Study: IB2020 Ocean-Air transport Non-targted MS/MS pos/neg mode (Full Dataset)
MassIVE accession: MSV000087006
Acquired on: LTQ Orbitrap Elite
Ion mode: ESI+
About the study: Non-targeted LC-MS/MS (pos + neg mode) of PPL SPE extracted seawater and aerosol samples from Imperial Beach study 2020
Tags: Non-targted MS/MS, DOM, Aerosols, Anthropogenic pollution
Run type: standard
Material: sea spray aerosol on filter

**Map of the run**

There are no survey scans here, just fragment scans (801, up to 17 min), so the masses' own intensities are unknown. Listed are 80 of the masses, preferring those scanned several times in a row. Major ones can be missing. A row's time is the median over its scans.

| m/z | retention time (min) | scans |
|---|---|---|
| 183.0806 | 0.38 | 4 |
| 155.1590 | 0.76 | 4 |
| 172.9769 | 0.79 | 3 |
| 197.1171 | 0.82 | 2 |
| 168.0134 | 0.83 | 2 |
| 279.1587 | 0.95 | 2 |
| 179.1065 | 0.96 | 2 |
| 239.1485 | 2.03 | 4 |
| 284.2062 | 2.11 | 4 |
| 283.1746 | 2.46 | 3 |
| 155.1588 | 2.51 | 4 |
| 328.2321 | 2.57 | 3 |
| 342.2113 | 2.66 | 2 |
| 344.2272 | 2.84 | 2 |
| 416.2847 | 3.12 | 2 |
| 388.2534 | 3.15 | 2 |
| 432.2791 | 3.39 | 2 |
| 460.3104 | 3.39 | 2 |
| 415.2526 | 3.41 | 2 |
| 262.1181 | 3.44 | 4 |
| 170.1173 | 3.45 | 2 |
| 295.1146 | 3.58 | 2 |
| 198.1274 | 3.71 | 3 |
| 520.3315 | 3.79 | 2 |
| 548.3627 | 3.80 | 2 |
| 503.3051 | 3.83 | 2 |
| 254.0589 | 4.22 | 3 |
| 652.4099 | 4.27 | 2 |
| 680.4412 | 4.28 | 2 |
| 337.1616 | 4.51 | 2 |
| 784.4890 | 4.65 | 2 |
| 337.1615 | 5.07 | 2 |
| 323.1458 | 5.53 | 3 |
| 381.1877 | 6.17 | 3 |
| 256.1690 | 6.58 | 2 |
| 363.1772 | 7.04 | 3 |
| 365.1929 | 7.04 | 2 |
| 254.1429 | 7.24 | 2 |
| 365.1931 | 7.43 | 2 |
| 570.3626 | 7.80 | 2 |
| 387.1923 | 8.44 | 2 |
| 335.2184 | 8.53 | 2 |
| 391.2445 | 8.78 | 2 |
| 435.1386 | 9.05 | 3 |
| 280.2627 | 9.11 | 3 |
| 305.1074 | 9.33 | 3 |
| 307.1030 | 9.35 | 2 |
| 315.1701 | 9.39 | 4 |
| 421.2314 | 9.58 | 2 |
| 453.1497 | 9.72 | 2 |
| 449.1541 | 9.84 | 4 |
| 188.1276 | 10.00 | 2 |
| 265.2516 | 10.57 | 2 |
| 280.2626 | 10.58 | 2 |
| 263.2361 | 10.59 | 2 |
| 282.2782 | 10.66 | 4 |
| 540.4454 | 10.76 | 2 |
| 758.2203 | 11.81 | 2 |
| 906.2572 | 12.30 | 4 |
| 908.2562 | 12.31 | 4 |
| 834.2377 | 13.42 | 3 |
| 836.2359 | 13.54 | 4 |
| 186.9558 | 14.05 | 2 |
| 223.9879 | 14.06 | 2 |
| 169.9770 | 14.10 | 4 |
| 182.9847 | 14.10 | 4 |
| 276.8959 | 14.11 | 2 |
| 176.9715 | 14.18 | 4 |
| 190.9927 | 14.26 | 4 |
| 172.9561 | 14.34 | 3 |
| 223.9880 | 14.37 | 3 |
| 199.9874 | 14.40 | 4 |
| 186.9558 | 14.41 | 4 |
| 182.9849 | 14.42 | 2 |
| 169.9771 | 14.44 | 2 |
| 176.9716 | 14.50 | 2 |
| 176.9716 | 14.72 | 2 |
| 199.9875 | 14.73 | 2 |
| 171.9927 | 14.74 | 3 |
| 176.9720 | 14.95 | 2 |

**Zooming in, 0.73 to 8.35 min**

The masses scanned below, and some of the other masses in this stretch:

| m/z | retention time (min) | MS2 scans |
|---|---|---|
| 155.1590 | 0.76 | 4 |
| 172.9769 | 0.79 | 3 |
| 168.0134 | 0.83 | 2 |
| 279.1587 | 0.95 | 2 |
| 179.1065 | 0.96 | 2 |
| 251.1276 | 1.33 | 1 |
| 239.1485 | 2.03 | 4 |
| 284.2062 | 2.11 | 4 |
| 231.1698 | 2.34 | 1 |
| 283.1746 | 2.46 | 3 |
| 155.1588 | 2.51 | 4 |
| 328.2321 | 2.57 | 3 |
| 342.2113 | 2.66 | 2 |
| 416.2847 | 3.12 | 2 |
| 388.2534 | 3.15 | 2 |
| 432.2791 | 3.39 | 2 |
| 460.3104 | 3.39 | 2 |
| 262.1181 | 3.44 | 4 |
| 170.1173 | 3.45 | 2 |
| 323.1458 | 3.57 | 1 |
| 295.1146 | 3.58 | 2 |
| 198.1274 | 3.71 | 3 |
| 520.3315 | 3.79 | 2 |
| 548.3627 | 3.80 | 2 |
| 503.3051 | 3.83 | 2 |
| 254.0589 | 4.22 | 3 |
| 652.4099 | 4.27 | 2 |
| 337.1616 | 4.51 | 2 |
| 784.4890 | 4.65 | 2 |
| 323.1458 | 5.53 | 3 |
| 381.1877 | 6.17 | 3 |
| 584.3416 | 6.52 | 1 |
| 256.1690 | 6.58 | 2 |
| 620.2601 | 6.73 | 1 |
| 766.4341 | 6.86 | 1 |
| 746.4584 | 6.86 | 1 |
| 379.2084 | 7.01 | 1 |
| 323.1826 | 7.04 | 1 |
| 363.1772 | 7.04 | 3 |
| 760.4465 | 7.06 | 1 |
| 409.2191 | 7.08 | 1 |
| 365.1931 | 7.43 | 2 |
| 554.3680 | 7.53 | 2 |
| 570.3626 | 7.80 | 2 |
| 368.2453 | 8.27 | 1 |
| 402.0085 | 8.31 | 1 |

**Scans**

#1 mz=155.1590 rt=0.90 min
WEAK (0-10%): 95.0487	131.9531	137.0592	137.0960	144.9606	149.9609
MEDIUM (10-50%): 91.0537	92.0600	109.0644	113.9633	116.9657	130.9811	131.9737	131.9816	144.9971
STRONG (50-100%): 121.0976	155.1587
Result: Not annotated.

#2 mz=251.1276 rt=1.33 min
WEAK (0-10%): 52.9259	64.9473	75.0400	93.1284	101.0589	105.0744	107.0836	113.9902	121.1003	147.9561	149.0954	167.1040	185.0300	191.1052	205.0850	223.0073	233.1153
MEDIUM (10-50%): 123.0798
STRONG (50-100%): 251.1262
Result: Tentative composition C14H19O4+.
Peak assignments: 101.0589 C5H9O2+; 121.1003 C9H13+; 123.0798 C8H11O+; 149.0954 C10H13O+; 191.1052 C12H15O2+ (C2H4O2 lost); 205.0850 C12H13O3+ (C2H6O lost); 233.1153 C14H17O3+ (H2O lost); 251.1262 C14H19O4+ (precursor)

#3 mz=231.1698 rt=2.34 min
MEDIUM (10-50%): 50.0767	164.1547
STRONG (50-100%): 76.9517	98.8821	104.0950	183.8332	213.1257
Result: Tentative composition C11H23N2O3+. This ion alone may not settle the call.

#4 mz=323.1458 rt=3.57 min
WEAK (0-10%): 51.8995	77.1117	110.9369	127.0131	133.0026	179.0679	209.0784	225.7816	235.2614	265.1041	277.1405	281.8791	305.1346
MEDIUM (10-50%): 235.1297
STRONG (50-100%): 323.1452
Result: Ion C15H24NaO6+, likely [M+Na]+ of C15H24O6; structure open.
Peak assignments: 179.0679 C8H12NaO3+; 209.0784 C9H14NaO4+; 235.1297 C12H20NaO3+ (C3H4O3 lost); 265.1041 C12H18NaO5+ (C3H6O lost); 277.1405 C14H22NaO4+ (CH2O2 lost); 305.1346 C15H22NaO5+ (H2O lost); 323.1452 C15H24NaO6+ (precursor)

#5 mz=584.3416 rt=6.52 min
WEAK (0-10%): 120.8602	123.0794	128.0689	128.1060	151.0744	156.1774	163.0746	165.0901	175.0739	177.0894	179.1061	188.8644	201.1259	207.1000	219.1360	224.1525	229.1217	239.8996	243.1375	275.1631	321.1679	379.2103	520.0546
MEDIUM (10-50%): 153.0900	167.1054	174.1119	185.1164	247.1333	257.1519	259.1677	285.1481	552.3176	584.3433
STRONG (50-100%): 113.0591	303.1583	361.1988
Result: Small ions: 174.1119 C8H16NO3+, 128.1060 C7H14NO+, 113.0591 C6H9O2+.

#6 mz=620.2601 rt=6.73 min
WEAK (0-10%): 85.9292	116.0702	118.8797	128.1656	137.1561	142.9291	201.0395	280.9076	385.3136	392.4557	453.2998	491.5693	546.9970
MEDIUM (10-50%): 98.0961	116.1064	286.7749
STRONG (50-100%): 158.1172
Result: Ranked ion formulas (unconfirmed): C36H39NNaO7+, score 0.08. Small ions: 158.1172 C8H16NO2+, 116.1064 C6H14NO+, 116.0702 C5H10NO2+, 98.0961 C6H12N+.

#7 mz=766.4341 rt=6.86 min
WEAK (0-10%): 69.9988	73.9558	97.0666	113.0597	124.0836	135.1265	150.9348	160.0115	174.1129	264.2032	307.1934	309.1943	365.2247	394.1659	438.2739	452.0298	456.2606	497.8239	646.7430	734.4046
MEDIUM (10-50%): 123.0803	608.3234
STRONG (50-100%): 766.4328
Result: Ion C38H65NNaO13+, likely [M+Na]+ of C38H65NO13; structure open. This ion alone may not settle the call.
Peak assignments: 113.0597 C6H9O2+; 123.0803 C8H11O+; 160.0115 C7H5NaO3+•; 365.2247 C28H29+; 394.1659 C14H29NNaO10+; 734.4046 C37H61NNaO12+ (CH4O lost); 766.4328 C38H65NNaO13+ (precursor)

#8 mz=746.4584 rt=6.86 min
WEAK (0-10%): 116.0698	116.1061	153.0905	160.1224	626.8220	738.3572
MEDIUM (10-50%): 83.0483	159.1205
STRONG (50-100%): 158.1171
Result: Small ions: 158.1171 C8H16NO2+, 153.0905 C9H13O2+, 116.1061 C6H14NO+, 116.0698 C5H10NO2+, 83.0483 C5H7O+.

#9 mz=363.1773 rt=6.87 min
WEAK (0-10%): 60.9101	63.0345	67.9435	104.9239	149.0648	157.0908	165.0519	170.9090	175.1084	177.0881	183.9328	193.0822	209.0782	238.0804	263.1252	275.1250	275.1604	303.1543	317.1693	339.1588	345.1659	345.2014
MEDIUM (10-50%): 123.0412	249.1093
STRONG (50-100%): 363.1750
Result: Ion C18H28NaO6+, likely [M+Na]+ of C18H28O6; structure open.
Peak assignments: 123.0412 C5H8NaO2+; 165.0519 C7H10NaO3+; 175.1084 C10H16NaO+; 177.0881 C9H14NaO2+; 193.0822 C9H14NaO3+; 209.0782 C9H14NaO4+; 249.1093 C12H18NaO4+; 263.1252 C13H20NaO4+; 275.1250 C14H20NaO4+ (C4H8O2 lost); 275.1604 C15H24NaO3+ (C3H4O3 lost); 303.1543 C16H24NaO4+ (C2H4O2 lost); 345.1659 C18H26NaO5+ (H2O lost); 363.1750 C18H28NaO6+ (precursor)

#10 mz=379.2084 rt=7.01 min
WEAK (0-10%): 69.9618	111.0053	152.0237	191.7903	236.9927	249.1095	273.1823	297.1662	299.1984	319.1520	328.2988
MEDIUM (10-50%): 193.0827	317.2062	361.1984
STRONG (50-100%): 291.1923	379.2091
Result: Ion C19H32NaO6+, likely [M+Na]+ of C19H32O6; structure open.
Peak assignments: 111.0053 C3H4NaO3+; 193.0827 C9H14NaO3+; 249.1095 C12H18NaO4+; 291.1923 C16H28NaO3+ (C3H4O3 lost); 297.1662 C14H26NaO5+ (C5H6O lost); 379.2091 C19H32NaO6+ (precursor)
Candidates for C19H32O6 [M+Na]+, with the chance of each: CC1CCCC2(C)OC2CCOC(=O)CC(O)C(C)C(=O)C(C)C1O, p=14%; CC1CCCC2OC2CCOC(=O)CC(O)C(C)(C)C(=O)C(C)C1O, p=9%; Octalactin A, CC(C)C(O)CC1OC1(C)C(=O)C(C)C1CCC(C)C(O)CC(=O)O1, p=8%; CCC1OC(=O)CC(O)C(C)C(O)C(C)CC(C)C(=O)C=CC1(C)O (in silico), p=3%; something else, p=66%

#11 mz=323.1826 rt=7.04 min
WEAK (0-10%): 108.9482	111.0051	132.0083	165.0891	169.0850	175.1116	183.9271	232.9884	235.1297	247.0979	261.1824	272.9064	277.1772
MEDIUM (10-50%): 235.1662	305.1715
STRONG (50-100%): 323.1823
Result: Ion C16H28NaO5+, likely [M+Na]+ of C16H28O5; structure open.
Peak assignments: 111.0051 C3H4NaO3+; 169.0850 C9H13O3+; 175.1116 C12H15O+; 235.1297 C12H20NaO3+ (C4H8O2 lost); 235.1662 C13H24NaO2+ (C3H4O3 lost); 277.1772 C15H26NaO3+ (CH2O2 lost); 305.1715 C16H26NaO4+ (H2O lost); 323.1823 C16H28NaO5+ (precursor)

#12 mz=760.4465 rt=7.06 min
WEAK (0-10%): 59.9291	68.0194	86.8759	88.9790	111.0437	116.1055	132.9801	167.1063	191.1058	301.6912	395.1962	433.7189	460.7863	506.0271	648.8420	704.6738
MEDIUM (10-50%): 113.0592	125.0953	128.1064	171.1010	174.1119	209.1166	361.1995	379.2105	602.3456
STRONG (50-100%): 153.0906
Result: Small ions: 174.1119 C8H16NO3+, 171.1010 C9H15O3+, 167.1063 C10H15O2+, 153.0906 C9H13O2+, 128.1064 C7H14NO+, 125.0953 C8H13O+, 113.0592 C6H9O2+, 111.0437 C6H7O2+.

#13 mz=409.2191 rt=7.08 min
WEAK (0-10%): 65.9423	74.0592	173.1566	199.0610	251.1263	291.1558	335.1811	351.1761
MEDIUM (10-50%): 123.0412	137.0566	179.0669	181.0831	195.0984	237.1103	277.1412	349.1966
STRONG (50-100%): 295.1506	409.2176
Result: Ion C20H34NaO7+, likely [M+Na]+ of C20H34O7; structure open.
Peak assignments: 123.0412 C5H8NaO2+; 137.0566 C6H10NaO2+; 179.0669 C8H12NaO3+; 181.0831 C8H14NaO3+; 195.0984 C9H16NaO3+; 237.1103 C13H17O4+; 251.1263 C14H19O4+; 291.1558 C15H24NaO4+; 295.1506 C14H24NaO5+; 335.1811 C17H28NaO5+ (C3H6O2 lost); 349.1966 C18H30NaO5+ (C2H4O2 lost); 351.1761 C17H28NaO6+ (C3H6O lost); 409.2176 C20H34NaO7+ (precursor)

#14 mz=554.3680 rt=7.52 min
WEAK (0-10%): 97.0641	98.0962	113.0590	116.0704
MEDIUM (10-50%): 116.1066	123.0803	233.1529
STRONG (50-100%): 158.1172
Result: The ion is C30H52NO8+. Likely class: Organooxygen compounds.
Peak assignments: 97.0641 C6H9O+; 98.0962 C6H12N+; 113.0590 C6H9O2+; 116.0704 C5H10NO2+; 116.1066 C6H14NO+; 123.0803 C8H11O+; 158.1172 C8H16NO2+; 233.1529 C15H21O2+

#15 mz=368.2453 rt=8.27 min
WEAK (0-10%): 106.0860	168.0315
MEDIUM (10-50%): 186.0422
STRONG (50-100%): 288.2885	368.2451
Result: Ion C17H38NO5S+, likely [M+H]+ of C17H37NO5S; structure open. Likely class: Organic sulfuric acids and derivatives.
Peak assignments: 106.0860 C4H12NO2+; 168.0315 C4H10NO4S+; 186.0422 C4H12NO5S+; 288.2885 C17H38NO2+ (SO3 lost); 368.2451 C17H38NO5S+ (precursor)

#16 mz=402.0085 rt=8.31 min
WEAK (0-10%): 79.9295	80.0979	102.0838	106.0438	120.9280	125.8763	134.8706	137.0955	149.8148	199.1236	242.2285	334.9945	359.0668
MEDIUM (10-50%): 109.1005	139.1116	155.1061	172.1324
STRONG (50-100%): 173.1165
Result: Small ions: 173.1165 C9H17O3+, 172.1324 C9H18NO2+, 155.1061 C9H15O2+, 139.1116 C9H15O+, 109.1005 C8H13+.

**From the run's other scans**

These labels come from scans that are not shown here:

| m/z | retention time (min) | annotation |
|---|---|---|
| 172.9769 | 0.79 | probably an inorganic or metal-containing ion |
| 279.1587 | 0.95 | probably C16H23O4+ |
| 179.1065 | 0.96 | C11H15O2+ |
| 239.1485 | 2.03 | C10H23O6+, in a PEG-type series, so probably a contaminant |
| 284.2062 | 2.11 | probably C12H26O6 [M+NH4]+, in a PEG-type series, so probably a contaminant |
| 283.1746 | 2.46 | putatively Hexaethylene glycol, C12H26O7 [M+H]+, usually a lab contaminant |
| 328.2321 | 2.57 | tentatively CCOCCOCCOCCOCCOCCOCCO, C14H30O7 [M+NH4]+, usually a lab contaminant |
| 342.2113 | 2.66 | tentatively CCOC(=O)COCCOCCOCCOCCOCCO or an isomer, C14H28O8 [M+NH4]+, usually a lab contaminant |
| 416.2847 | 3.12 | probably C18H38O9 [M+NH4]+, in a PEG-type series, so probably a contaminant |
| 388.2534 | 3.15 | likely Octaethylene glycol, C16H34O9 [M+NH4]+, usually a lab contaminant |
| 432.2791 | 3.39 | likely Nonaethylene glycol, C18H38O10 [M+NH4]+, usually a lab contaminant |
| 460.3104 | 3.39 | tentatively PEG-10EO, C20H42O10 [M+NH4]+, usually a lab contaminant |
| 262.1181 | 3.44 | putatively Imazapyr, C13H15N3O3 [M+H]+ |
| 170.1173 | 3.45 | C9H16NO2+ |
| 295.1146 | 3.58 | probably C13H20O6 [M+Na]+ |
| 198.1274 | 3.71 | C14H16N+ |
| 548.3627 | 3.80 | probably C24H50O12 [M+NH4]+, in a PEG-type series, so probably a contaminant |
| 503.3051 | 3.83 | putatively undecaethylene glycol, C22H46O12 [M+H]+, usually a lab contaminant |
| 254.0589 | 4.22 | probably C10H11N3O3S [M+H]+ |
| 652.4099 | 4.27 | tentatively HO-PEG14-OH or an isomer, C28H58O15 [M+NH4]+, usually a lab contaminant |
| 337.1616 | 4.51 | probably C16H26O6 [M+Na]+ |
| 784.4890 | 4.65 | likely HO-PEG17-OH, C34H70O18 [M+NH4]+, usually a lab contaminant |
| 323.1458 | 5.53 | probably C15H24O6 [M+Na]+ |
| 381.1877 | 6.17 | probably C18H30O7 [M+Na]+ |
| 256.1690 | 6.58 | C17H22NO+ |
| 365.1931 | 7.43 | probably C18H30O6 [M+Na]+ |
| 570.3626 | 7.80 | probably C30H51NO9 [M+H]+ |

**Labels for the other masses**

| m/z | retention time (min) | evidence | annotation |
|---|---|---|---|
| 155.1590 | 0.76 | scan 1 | unknown |
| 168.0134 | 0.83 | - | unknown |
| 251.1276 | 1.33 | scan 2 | tentatively C14H19O4+ |
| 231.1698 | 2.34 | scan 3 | tentatively C11H23N2O3+ |
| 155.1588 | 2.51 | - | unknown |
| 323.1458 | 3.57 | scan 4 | probably C15H24O6 [M+Na]+ |
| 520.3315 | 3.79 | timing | probably [M+NH4]+ of the molecule that gives 503.3051 (putatively undecaethylene glycol), usually a lab contaminant |
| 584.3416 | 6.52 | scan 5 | unknown |
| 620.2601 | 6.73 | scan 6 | unknown |
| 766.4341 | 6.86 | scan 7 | probably C38H65NO13 [M+Na]+ |
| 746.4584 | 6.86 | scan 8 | unknown |
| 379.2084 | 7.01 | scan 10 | probably C19H32O6 [M+Na]+ |
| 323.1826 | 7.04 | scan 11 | probably C16H28O5 [M+Na]+ |
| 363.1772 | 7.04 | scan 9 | probably C18H28O6 [M+Na]+ |
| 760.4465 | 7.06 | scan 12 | unknown |
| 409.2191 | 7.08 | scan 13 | probably C20H34O7 [M+Na]+ |
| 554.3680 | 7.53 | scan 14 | C30H52NO8+ |
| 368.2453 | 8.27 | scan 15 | probably C17H37NO5S [M+H]+ |
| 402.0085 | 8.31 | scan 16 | unknown |

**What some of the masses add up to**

- At 3.83 min, 2 masses probably come from one molecule, putatively undecaethylene glycol (C22H46O12), usually a lab contaminant: 503.3051 [M+H]+ and 520.3315 [M+NH4]+.